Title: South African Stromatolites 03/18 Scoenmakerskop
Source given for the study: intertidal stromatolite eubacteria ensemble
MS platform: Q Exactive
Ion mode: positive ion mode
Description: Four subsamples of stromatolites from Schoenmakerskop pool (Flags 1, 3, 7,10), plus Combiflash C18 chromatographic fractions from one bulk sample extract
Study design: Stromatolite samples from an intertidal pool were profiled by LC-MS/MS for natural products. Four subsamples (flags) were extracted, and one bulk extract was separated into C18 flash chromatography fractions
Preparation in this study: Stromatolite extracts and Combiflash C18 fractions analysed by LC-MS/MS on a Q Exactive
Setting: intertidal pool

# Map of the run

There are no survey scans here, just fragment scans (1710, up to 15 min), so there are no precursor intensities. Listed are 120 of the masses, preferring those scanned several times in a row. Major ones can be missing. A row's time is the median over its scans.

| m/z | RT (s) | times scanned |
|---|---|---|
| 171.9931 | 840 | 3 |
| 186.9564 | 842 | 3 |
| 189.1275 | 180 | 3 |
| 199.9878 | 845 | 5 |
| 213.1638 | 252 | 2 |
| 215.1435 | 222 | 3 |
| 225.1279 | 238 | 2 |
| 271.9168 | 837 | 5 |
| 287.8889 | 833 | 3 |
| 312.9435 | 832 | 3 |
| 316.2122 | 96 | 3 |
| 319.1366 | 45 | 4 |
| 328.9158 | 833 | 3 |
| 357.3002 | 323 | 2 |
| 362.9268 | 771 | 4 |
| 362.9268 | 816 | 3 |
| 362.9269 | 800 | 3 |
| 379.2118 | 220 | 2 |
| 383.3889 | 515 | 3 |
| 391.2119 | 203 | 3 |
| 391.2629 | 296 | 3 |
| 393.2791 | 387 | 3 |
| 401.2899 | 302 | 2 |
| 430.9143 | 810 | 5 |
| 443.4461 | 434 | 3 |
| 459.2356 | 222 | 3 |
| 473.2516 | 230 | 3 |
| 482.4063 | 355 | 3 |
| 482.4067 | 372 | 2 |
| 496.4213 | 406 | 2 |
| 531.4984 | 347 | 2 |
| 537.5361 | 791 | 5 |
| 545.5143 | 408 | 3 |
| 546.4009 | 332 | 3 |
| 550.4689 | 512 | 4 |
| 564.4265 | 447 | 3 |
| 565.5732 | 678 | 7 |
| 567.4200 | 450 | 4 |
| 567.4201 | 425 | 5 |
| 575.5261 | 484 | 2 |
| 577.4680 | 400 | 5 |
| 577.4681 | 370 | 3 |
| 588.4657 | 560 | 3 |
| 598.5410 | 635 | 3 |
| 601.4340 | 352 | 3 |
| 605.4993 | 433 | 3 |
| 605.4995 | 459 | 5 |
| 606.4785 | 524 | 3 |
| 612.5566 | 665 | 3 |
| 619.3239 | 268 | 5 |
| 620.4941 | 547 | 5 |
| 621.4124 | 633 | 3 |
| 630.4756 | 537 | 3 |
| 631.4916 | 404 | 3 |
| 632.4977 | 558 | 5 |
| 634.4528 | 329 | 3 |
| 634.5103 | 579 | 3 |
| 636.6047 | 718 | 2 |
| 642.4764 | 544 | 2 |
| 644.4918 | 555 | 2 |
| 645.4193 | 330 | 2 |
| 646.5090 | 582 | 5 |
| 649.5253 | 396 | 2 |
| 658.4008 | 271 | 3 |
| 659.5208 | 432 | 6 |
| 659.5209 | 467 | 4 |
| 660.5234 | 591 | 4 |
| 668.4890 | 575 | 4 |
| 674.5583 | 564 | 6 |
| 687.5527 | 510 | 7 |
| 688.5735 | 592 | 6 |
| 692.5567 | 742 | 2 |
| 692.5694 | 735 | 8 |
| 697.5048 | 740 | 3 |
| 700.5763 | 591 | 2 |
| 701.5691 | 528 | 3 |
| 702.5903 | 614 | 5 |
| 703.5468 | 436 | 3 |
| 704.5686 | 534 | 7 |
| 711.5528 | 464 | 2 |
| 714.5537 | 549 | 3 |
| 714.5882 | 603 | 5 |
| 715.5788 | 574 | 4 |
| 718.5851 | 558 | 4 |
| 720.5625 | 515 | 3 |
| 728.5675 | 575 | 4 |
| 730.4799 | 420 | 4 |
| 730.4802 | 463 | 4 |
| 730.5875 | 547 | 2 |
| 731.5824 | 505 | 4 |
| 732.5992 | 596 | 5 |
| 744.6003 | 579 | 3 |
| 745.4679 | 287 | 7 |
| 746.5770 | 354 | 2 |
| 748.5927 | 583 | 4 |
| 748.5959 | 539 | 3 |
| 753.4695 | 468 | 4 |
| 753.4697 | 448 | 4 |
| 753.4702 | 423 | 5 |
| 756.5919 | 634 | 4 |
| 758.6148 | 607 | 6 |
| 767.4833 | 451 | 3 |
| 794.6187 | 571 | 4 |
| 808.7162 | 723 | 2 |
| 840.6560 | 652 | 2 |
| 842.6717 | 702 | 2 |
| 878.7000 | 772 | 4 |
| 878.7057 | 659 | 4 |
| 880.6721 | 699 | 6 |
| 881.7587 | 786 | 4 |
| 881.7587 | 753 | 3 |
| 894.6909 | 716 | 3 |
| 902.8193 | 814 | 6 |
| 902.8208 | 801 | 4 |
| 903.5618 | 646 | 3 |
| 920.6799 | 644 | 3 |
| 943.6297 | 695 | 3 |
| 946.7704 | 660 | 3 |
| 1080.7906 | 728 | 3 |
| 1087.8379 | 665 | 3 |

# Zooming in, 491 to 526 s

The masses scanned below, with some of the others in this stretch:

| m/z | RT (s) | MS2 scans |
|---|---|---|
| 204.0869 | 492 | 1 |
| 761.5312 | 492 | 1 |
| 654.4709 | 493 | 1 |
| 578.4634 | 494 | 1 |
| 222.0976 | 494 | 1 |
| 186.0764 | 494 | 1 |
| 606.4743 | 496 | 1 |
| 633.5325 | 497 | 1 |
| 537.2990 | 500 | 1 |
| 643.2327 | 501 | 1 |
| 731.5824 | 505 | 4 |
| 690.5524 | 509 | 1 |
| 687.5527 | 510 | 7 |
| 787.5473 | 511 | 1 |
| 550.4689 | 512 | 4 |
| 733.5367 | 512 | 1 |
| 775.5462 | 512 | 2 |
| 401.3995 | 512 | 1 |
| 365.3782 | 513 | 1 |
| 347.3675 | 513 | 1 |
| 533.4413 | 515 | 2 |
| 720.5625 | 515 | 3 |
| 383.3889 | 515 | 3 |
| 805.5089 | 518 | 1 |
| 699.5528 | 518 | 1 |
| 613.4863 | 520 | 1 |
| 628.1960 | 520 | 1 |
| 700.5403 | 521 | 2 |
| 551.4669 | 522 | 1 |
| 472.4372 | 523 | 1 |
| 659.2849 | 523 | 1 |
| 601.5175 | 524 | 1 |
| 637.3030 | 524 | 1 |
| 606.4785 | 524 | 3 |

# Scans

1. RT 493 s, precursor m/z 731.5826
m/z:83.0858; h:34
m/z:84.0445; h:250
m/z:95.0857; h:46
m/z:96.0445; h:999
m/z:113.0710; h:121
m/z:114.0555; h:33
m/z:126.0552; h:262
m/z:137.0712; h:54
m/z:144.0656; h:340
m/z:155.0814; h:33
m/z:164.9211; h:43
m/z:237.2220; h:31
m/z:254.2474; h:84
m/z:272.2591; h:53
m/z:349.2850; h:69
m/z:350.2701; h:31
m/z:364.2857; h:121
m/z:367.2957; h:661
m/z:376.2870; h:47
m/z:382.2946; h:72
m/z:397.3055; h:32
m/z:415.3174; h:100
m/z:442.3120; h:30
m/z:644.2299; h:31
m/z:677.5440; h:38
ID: Tentative composition C43H80NaO7+. Another ion of the same compound would help confirm this. Some main peaks are unassigned, so the spectrum may be mixed.

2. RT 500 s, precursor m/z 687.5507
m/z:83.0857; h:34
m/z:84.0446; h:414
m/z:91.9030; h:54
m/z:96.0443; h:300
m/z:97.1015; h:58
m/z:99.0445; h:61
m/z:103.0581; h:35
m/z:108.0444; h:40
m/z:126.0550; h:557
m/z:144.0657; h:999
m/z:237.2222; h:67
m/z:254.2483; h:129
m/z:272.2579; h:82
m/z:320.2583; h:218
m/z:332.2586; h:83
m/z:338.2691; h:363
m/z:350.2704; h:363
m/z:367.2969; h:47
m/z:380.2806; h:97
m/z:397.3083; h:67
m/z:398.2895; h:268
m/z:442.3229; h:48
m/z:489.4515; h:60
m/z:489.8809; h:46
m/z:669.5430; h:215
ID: C38H75N2O8+; most likely C38H74N2O8 as [M+H]+. No structure assigned. Estimated probability 0.82.
Peak assignments:
84.0446 C4H6NO+
96.0443 C5H6NO+
97.1015 C7H13+
99.0445 C5H7O2+
126.0550 C6H8NO2+
144.0657 C6H10NO3+
237.2222 C16H29O+
254.2483 C16H32NO+
272.2579 C16H34NO2+
320.2583 C20H34NO2+
332.2586 C21H34NO2+
338.2691 C20H36NO3+
350.2704 C21H36NO3+
367.2969 C21H39N2O3+
397.3083 C22H41N2O4+
398.2895 C22H40NO5+
489.4515 C29H61O5+
669.5430 C38H73N2O7+
Candidates for C38H74N2O8 [M+H]+, with the chance of each:
CC(C)CCCCCCCCCCC(O)CC(=O)NC1C(O)OC(CO)C(O)C1NC(=O)CC(O)CCCCCCCCCCC(C)C (in silico) 0.06
CCCCCCCCCCCCCC(O)CC(=O)NC1C(O)OC(CO)C(O)C1NC(=O)CC(O)CCCCCCCCCCCCC (in silico) 0.05
other 0.89

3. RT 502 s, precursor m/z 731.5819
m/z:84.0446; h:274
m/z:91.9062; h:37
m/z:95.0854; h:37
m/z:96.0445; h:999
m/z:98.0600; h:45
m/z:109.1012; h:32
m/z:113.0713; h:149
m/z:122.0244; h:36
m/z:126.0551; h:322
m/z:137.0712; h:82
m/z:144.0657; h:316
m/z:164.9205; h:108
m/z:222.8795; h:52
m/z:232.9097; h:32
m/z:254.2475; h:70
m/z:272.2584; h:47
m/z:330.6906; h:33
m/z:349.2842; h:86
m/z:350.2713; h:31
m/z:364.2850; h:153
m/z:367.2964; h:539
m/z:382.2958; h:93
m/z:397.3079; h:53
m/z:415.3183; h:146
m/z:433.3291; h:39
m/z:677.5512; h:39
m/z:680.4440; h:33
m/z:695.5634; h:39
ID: Ion formula C43H80NaO7+; adduct and structure open. Another ion of the same compound would help confirm this. Some main peaks are unassigned, so the spectrum may be mixed.

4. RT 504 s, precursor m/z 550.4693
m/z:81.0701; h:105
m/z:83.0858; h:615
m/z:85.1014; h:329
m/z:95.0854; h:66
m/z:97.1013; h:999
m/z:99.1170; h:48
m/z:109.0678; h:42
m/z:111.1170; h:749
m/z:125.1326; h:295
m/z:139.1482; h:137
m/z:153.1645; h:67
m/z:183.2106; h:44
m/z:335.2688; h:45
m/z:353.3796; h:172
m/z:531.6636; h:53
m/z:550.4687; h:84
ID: C30H64NO7+; most likely C30H60O7 as [M+NH4]+. No structure assigned. Estimated probability 0.84.
Peak assignments:
81.0701 C6H9+
83.0858 C6H11+
85.1014 C6H13+
95.0854 C7H11+
97.1013 C7H13+
99.1170 C7H15+
111.1170 C8H15+
125.1326 C9H17+
139.1482 C10H19+
153.1645 C11H21+
183.2106 C13H27+
353.3796 C24H49O+
550.4687 precursor

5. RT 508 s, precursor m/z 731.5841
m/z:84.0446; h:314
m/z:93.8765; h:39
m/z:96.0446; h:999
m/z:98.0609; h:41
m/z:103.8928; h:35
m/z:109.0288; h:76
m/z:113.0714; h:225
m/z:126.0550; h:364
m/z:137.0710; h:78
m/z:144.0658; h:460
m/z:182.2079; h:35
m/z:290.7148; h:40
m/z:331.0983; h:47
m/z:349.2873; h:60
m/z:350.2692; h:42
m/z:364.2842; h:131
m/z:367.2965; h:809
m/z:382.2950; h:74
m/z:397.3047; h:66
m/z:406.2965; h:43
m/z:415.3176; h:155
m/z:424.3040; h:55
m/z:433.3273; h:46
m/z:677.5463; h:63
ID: Tentative composition C43H80NaO7+. Another ion of the same compound would help confirm this. Some main peaks are unassigned, so the spectrum may be mixed.

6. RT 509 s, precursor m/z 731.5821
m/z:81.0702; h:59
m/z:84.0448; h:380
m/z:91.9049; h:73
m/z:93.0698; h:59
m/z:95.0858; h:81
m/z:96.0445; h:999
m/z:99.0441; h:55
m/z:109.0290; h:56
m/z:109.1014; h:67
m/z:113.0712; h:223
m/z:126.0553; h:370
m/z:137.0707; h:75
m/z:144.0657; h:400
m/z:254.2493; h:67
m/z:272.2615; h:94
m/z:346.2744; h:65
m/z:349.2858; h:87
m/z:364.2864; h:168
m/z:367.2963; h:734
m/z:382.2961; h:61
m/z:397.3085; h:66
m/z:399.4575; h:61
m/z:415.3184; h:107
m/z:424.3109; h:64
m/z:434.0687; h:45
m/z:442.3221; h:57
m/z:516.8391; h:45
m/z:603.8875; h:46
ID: Tentative composition C40H79N2O9+. Another ion of the same compound would help confirm this. Estimated probability 0.79.
Peak assignments:
81.0702 C6H9+
84.0448 C4H6NO+
93.0698 C7H9+
95.0858 C7H11+
96.0445 C5H6NO+
99.0441 C5H7O2+
109.0290 C6H5O2+
109.1014 C8H13+
113.0712 C5H9N2O+
126.0553 C6H8NO2+
137.0707 C7H9N2O+
144.0657 C6H10NO3+
254.2493 C16H32NO+
346.2744 C22H36NO2+
349.2858 C21H37N2O2+
364.2864 C22H38NO3+
367.2963 C21H39N2O3+
382.2961 C22H40NO4+
397.3085 C27H41O2+
415.3184 C22H43N2O5+

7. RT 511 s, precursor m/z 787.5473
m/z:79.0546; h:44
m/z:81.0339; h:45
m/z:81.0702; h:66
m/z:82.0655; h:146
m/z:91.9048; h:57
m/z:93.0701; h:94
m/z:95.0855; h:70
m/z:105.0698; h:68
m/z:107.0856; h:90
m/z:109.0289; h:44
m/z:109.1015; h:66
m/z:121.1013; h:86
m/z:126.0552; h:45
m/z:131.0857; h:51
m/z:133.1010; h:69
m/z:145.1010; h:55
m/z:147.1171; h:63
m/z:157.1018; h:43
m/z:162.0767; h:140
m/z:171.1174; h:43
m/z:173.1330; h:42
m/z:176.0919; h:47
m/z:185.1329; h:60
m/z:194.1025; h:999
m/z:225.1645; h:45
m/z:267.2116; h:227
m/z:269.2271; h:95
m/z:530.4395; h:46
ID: Fragments with one fitting formula: 147.1171 C11H15+, 145.1010 C11H13+, 133.1010 C10H13+, 131.0857 C10H11+, 109.1015 C8H13+, 107.0856 C8H11+, 105.0698 C8H9+, 95.0855 C7H11+, 93.0701 C7H9+, 82.0655 C5H8N+, 81.0702 C6H9+.

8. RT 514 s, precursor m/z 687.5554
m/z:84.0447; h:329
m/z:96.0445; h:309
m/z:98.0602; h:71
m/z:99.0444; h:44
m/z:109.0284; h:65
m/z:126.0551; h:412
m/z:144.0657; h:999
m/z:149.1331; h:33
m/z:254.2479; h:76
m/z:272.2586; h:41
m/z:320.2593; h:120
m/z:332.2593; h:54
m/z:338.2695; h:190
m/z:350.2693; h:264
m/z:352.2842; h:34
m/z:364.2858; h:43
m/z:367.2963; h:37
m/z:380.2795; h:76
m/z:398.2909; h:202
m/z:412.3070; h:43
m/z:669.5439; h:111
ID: C38H75N2O8+; most likely C38H74N2O8 as [M+H]+. No structure assigned. Estimated probability 0.82.
Peak assignments:
84.0447 C4H6NO+
96.0445 C5H6NO+
98.0602 C5H8NO+
99.0444 C5H7O2+
109.0284 C6H5O2+
126.0551 C6H8NO2+
144.0657 C6H10NO3+
254.2479 C16H32NO+
272.2586 C16H34NO2+
320.2593 C20H34NO2+
332.2593 C21H34NO2+
338.2695 C20H36NO3+
350.2693 C21H36NO3+
364.2858 C22H38NO3+
398.2909 C22H40NO5+
412.3070 C23H42NO5+
669.5439 C38H73N2O7+
Candidates for C38H74N2O8 [M+H]+, with the chance of each:
CC(C)CCCCCCCCCCC(O)CC(=O)NC1C(O)OC(CO)C(O)C1NC(=O)CC(O)CCCCCCCCCCC(C)C (in silico) 0.06
CCCCCCCCCCCCCC(O)CC(=O)NC1C(O)OC(CO)C(O)C1NC(=O)CC(O)CCCCCCCCCCCCC (in silico) 0.05
other 0.89

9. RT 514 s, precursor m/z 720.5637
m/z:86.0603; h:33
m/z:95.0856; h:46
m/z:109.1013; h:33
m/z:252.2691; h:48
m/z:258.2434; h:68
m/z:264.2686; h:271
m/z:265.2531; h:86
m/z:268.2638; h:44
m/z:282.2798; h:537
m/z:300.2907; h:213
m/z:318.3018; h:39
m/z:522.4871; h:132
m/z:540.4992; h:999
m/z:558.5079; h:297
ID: C39H78NO10+; most likely C39H77NO10 as [M+H]+. No structure assigned. Estimated probability 0.99. Class: Sphingolipids.
Peak assignments:
95.0856 C7H11+
252.2691 C17H34N+
258.2434 C15H32NO2+
264.2686 C18H34N+
265.2531 C18H33O+
268.2638 C17H34NO+
282.2798 C18H36NO+
300.2907 C18H38NO2+
522.4871 C33H64NO3+
540.4992 C33H66NO4+
558.5079 C33H68NO5+

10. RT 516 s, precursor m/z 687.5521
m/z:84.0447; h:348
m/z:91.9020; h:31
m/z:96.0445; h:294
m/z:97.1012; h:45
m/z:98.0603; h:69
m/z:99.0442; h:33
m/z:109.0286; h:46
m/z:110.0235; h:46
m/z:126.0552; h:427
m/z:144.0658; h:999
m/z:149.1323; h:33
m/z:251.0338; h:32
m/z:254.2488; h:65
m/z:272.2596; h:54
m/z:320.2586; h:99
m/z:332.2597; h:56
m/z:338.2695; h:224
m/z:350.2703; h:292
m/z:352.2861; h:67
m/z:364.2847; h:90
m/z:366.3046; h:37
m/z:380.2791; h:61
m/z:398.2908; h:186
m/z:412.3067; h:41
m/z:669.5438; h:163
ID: C38H75N2O8+; most likely C38H74N2O8 as [M+H]+. No structure assigned. Estimated probability 0.82.
Peak assignments:
84.0447 C4H6NO+
96.0445 C5H6NO+
97.1012 C7H13+
98.0603 C5H8NO+
109.0286 C6H5O2+
110.0235 C5H4NO2+
126.0552 C6H8NO2+
144.0658 C6H10NO3+
254.2488 C16H32NO+
272.2596 C16H34NO2+
320.2586 C20H34NO2+
332.2597 C21H34NO2+
338.2695 C20H36NO3+
350.2703 C21H36NO3+
352.2861 C21H38NO3+
364.2847 C22H38NO3+
398.2908 C22H40NO5+
412.3067 C23H42NO5+
669.5438 C38H73N2O7+
Candidates for C38H74N2O8 [M+H]+, with the chance of each:
CC(C)CCCCCCCCCCC(O)CC(=O)NC1C(O)OC(CO)C(O)C1NC(=O)CC(O)CCCCCCCCCCC(C)C (in silico) 0.06
CCCCCCCCCCCCCC(O)CC(=O)NC1C(O)OC(CO)C(O)C1NC(=O)CC(O)CCCCCCCCCCCCC (in silico) 0.05
other 0.89

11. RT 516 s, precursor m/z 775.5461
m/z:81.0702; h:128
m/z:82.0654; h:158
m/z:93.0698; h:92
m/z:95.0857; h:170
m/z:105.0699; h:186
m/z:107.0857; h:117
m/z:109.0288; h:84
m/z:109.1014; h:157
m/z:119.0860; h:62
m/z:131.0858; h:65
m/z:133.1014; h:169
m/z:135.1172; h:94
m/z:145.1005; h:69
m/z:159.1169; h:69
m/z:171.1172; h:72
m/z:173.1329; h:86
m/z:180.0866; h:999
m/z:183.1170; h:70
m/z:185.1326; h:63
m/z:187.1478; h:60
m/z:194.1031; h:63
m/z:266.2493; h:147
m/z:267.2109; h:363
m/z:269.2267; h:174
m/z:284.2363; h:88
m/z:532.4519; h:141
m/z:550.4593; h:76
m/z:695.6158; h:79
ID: Fragments with one fitting formula: 173.1329 C13H17+, 171.1172 C13H15+, 159.1169 C12H15+, 135.1172 C10H15+, 133.1014 C10H13+, 131.0858 C10H11+, 119.0860 C9H11+, 109.1014 C8H13+, 109.0288 C6H5O2+, 107.0857 C8H11+, 105.0699 C8H9+, 95.0857 C7H11+, 93.0698 C7H9+, 82.0654 C5H8N+, 81.0702 C6H9+.

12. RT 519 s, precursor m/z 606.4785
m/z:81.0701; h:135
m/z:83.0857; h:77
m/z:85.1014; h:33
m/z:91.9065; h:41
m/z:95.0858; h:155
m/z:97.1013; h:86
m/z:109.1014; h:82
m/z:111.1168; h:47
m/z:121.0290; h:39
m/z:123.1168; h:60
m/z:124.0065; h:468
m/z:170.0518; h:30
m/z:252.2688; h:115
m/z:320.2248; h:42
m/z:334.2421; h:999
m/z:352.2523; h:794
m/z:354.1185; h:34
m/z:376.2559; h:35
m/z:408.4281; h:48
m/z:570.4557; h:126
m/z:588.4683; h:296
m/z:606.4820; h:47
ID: C33H68NO6S+; most likely C33H67NO6S as [M+H]+. No structure assigned. Estimated probability 0.85. Class: Fatty Acyls.
Peak assignments:
81.0701 C6H9+
83.0857 C6H11+
95.0858 C7H11+
97.1013 C7H13+
109.1014 C8H13+
111.1168 C8H15+
123.1168 C9H15+
124.0065 C2H6NO3S+
252.2688 C17H34N+
320.2248 C16H34NO3S+
334.2421 C17H36NO3S+
352.2523 C17H38NO4S+
570.4557 C33H64NO4S+
588.4683 C33H66NO5S+
606.4820 precursor
Candidates for C33H67NO6S [M+H]+, with the chance of each:
CC(C)CCCCCCCCCCCC(O)C(=O)NC(CS(=O)(=O)O)C(O)CCCCCCCCCCCC(C)C (in silico) 0.07
CCCCCCCCCCCCCCC(O)C(=O)NC(CS(=O)(=O)O)C(O)CCCCCCCCCCCCCC 0.04
other 0.89

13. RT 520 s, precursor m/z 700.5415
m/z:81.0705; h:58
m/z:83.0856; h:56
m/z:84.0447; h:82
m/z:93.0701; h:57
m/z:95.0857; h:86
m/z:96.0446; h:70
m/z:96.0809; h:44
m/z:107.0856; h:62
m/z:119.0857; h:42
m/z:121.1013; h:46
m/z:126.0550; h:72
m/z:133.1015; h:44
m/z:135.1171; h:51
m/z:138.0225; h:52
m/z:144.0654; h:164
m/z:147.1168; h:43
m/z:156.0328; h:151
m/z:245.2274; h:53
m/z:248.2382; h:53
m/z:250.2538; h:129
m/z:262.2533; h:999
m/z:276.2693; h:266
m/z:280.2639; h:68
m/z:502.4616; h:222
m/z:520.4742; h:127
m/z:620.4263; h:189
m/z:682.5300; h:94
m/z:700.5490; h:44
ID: Formula candidates: C36H80NO7P2+, score 0.13; C43H75NO4P+, score 0.09. Fragments with one fitting formula: 144.0654 C6H10NO3+, 135.1171 C10H15+, 126.0550 C6H8NO2+, 107.0856 C8H11+, 96.0446 C5H6NO+, 95.0857 C7H11+, 93.0701 C7H9+, 84.0447 C4H6NO+, 83.0856 C6H11+, 81.0705 C6H9+.

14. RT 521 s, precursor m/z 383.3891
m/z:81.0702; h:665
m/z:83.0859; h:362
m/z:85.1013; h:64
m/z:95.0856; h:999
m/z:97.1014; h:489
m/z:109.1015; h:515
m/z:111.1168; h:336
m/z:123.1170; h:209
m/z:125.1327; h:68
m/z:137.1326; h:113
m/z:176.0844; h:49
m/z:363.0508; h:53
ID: Ion formula C25H51O2+; adduct and structure open. Estimated probability 0.99.
Peak assignments:
81.0702 C6H9+
83.0859 C6H11+
85.1013 C6H13+
95.0856 C7H11+
97.1014 C7H13+
109.1015 C8H13+
111.1168 C8H15+
123.1170 C9H15+
125.1327 C9H17+
137.1326 C10H17+

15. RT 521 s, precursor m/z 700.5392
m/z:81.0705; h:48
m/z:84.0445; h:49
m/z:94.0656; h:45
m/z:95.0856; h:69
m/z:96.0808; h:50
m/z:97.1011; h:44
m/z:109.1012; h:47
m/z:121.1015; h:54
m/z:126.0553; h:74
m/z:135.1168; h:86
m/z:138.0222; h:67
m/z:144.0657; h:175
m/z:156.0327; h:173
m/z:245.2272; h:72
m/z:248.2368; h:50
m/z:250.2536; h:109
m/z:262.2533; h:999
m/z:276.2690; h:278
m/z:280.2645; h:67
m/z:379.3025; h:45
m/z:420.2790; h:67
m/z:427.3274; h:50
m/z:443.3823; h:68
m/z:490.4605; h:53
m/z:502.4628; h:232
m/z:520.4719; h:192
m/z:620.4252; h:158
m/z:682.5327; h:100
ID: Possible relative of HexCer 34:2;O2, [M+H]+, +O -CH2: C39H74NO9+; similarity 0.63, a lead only. Fragments with one fitting formula: 144.0657 C6H10NO3+, 135.1168 C10H15+, 126.0553 C6H8NO2+, 96.0808 C6H10N+, 95.0856 C7H11+.

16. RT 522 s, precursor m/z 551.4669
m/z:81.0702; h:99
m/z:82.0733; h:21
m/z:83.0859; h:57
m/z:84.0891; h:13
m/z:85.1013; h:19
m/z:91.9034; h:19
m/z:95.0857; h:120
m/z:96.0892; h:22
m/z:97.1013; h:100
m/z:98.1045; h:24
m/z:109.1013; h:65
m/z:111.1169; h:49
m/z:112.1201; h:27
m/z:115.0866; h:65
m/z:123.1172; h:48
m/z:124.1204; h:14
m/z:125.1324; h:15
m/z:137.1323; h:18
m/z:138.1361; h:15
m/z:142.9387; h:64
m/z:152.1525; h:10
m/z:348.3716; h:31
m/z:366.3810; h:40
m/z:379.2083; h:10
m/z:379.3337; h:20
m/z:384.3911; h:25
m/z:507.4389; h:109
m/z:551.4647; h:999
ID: Formula candidates: C34H63O5+, score 0.56. The first would be C34H62O5 as [M+H]+. Assuming C34H63O5+: assigned ions: 507.4389 C32H59O4+, 137.1323 C10H17+, 125.1324 C9H17+, 123.1172 C9H15+, 111.1169 C8H15+, 109.1013 C8H13+, 97.1013 C7H13+, 95.0857 C7H11+, 85.1013 C6H13+, 83.0859 C6H11+, 81.0702 C6H9+.

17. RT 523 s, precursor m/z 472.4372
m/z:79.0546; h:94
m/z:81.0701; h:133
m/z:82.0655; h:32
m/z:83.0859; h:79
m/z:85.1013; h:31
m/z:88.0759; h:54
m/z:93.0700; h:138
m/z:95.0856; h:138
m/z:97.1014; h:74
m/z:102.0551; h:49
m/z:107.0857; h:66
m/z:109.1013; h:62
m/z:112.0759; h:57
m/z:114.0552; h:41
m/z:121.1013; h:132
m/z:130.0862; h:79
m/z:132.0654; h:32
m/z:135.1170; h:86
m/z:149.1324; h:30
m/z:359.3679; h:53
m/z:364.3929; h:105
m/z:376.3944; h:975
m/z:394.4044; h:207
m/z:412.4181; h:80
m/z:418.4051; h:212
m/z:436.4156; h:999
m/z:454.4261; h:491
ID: Tentatively the lipid Cer 28:0;O3 (C28H57NO4, [M+H]+). Estimated probability 0.76.
Peak assignments:
79.0546 C6H7+
81.0701 C6H9+
83.0859 C6H11+
88.0759 C4H10NO+
93.0700 C7H9+
95.0856 C7H11+
97.1014 C7H13+
102.0551 C4H8NO2+
107.0857 C8H11+
109.1013 C8H13+
112.0759 C6H10NO+
114.0552 C5H8NO2+
130.0862 C6H12NO2+
135.1170 C10H15+
359.3679 C26H47+
364.3929 C25H50N+
376.3944 C26H50N+
394.4044 C26H52NO+
418.4051 C28H52NO+
436.4156 C28H54NO2+
454.4261 C28H56NO3+

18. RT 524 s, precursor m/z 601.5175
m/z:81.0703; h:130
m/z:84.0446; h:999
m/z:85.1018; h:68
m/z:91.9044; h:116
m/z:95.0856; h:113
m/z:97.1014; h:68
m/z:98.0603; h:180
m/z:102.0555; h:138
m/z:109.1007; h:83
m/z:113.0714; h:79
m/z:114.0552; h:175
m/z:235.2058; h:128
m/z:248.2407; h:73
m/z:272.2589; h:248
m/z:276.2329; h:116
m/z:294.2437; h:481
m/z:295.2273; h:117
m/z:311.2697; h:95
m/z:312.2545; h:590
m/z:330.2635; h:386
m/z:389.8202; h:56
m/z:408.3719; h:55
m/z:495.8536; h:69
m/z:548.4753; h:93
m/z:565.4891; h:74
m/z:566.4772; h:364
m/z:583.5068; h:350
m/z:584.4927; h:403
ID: Formula candidates: C34H69N2O6+, score 0.85. Assuming C34H69N2O6+: peaks explained: 583.5068 C34H67N2O5+, 566.4772 C34H64NO5+, 330.2635 C18H36NO4+, 312.2545 C18H34NO3+, 311.2697 C18H35N2O2+, 295.2273 C18H31O3+, 294.2437 C18H32NO2+, 276.2329 C18H30NO+, 272.2589 C16H34NO2+, 235.2058 C16H27O+, 114.0552 C5H8NO2+, 113.0714 C5H9N2O+, 109.1007 C8H13+, 102.0555 C4H8NO2+, 98.0603 C5H8NO+, 97.1014 C7H13+, 95.0856 C7H11+, 85.1018 C6H13+, 84.0446 C4H6NO+, 81.0703 C6H9+. Losses from the precursor: NH3 to 584.4927, H2O to 583.5068.

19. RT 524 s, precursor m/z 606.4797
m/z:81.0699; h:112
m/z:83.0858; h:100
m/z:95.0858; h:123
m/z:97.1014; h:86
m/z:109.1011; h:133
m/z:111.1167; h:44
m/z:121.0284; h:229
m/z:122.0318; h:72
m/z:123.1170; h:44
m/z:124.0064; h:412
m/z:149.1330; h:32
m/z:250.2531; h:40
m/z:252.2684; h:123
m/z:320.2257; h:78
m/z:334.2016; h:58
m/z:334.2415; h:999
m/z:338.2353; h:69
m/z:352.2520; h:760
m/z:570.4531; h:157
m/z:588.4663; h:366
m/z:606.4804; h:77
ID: C33H68NO6S+; most likely C33H67NO6S as [M+H]+. No structure assigned. Estimated probability 0.83. Class: Fatty Acyls.
Peak assignments:
81.0699 C6H9+
83.0858 C6H11+
95.0858 C7H11+
97.1014 C7H13+
109.1011 C8H13+
111.1167 C8H15+
121.0284 C7H5O2+
123.1170 C9H15+
124.0064 C2H6NO3S+
250.2531 C17H32N+
252.2684 C17H34N+
320.2257 C16H34NO3S+
334.2415 C17H36NO3S+
338.2353 C16H36NO4S+
352.2520 C17H38NO4S+
570.4531 C33H64NO4S+
588.4663 C33H66NO5S+
606.4804 precursor
Candidates for C33H67NO6S [M+H]+, with the chance of each:
CC(C)CCCCCCCCCCCC(O)C(=O)NC(CS(=O)(=O)O)C(O)CCCCCCCCCCCC(C)C (in silico) 0.07
CCCCCCCCCCCCCCC(O)C(=O)NC(CS(=O)(=O)O)C(O)CCCCCCCCCCCCCC 0.04
other 0.89

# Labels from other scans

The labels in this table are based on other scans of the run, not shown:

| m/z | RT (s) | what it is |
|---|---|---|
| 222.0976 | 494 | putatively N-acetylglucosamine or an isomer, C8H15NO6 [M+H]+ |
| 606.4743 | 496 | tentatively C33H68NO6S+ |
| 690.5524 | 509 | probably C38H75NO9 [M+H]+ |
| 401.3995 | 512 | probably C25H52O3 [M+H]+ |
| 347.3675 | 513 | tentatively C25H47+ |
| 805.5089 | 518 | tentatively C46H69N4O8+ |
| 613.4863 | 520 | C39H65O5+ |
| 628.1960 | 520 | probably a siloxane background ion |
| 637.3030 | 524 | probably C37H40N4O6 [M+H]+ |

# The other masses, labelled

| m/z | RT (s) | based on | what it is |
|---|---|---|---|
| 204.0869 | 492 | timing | probably [M+H-H2O]+ of the molecule that gives 222.0976 (putatively N-acetylglucosamine or an isomer) |
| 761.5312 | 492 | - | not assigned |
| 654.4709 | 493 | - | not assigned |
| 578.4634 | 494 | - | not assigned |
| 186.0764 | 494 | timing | probably [M+H-2H2O]+ of the molecule that gives 222.0976 (putatively N-acetylglucosamine or an isomer) |
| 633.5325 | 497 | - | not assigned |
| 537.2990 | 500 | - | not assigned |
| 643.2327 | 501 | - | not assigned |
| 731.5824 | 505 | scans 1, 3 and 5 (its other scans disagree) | tentatively C43H80NaO7+ (the spectrum may be mixed) |
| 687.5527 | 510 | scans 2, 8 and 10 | probably C38H74N2O8 [M+H]+ |
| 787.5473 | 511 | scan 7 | not assigned |
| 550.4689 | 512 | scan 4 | probably C30H60O7 [M+NH4]+ |
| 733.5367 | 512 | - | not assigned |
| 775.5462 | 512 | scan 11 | not assigned |
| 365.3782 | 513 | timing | probably [M+H-2H2O]+ of the molecule that gives 401.3995 (C25H52O3) |
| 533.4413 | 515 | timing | probably [M+H]+ of the molecule that gives 550.4689 (C30H60O7) |
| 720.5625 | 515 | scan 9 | probably C39H77NO10 [M+H]+ |
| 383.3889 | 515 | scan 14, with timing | probably [M+H-H2O]+ of the molecule that gives 401.3995 (C25H52O3) |
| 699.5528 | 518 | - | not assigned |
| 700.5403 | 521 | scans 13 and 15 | not assigned |
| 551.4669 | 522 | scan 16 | not assigned |
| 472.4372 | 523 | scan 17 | tentatively Cer 28:0;O3, C28H57NO4 [M+H]+ |
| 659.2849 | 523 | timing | probably [M+Na]+ of the molecule that gives 637.3030 (C37H40N4O6) |
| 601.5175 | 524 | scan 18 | not assigned |
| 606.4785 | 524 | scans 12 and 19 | probably C33H67NO6S [M+H]+ |

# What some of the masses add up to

- At 494 s, 3 masses probably come from one molecule, putatively N-acetylglucosamine or an isomer (C8H15NO6): 222.0976 [M+H]+, 204.0869 [M+H-H2O]+ and 186.0764 [M+H-2H2O]+.
- At 512 s, 2 masses probably come from one molecule, C30H60O7: 550.4689 [M+NH4]+ and 533.4413 [M+H]+.
- At 512 s, 3 masses probably come from one molecule, C25H52O3: 401.3995 [M+H]+, 383.3889 [M+H-H2O]+ and 365.3782 [M+H-2H2O]+.
- At 524 s, 2 masses probably come from one molecule, C37H40N4O6: 637.3030 [M+H]+ and 659.2849 [M+Na]+.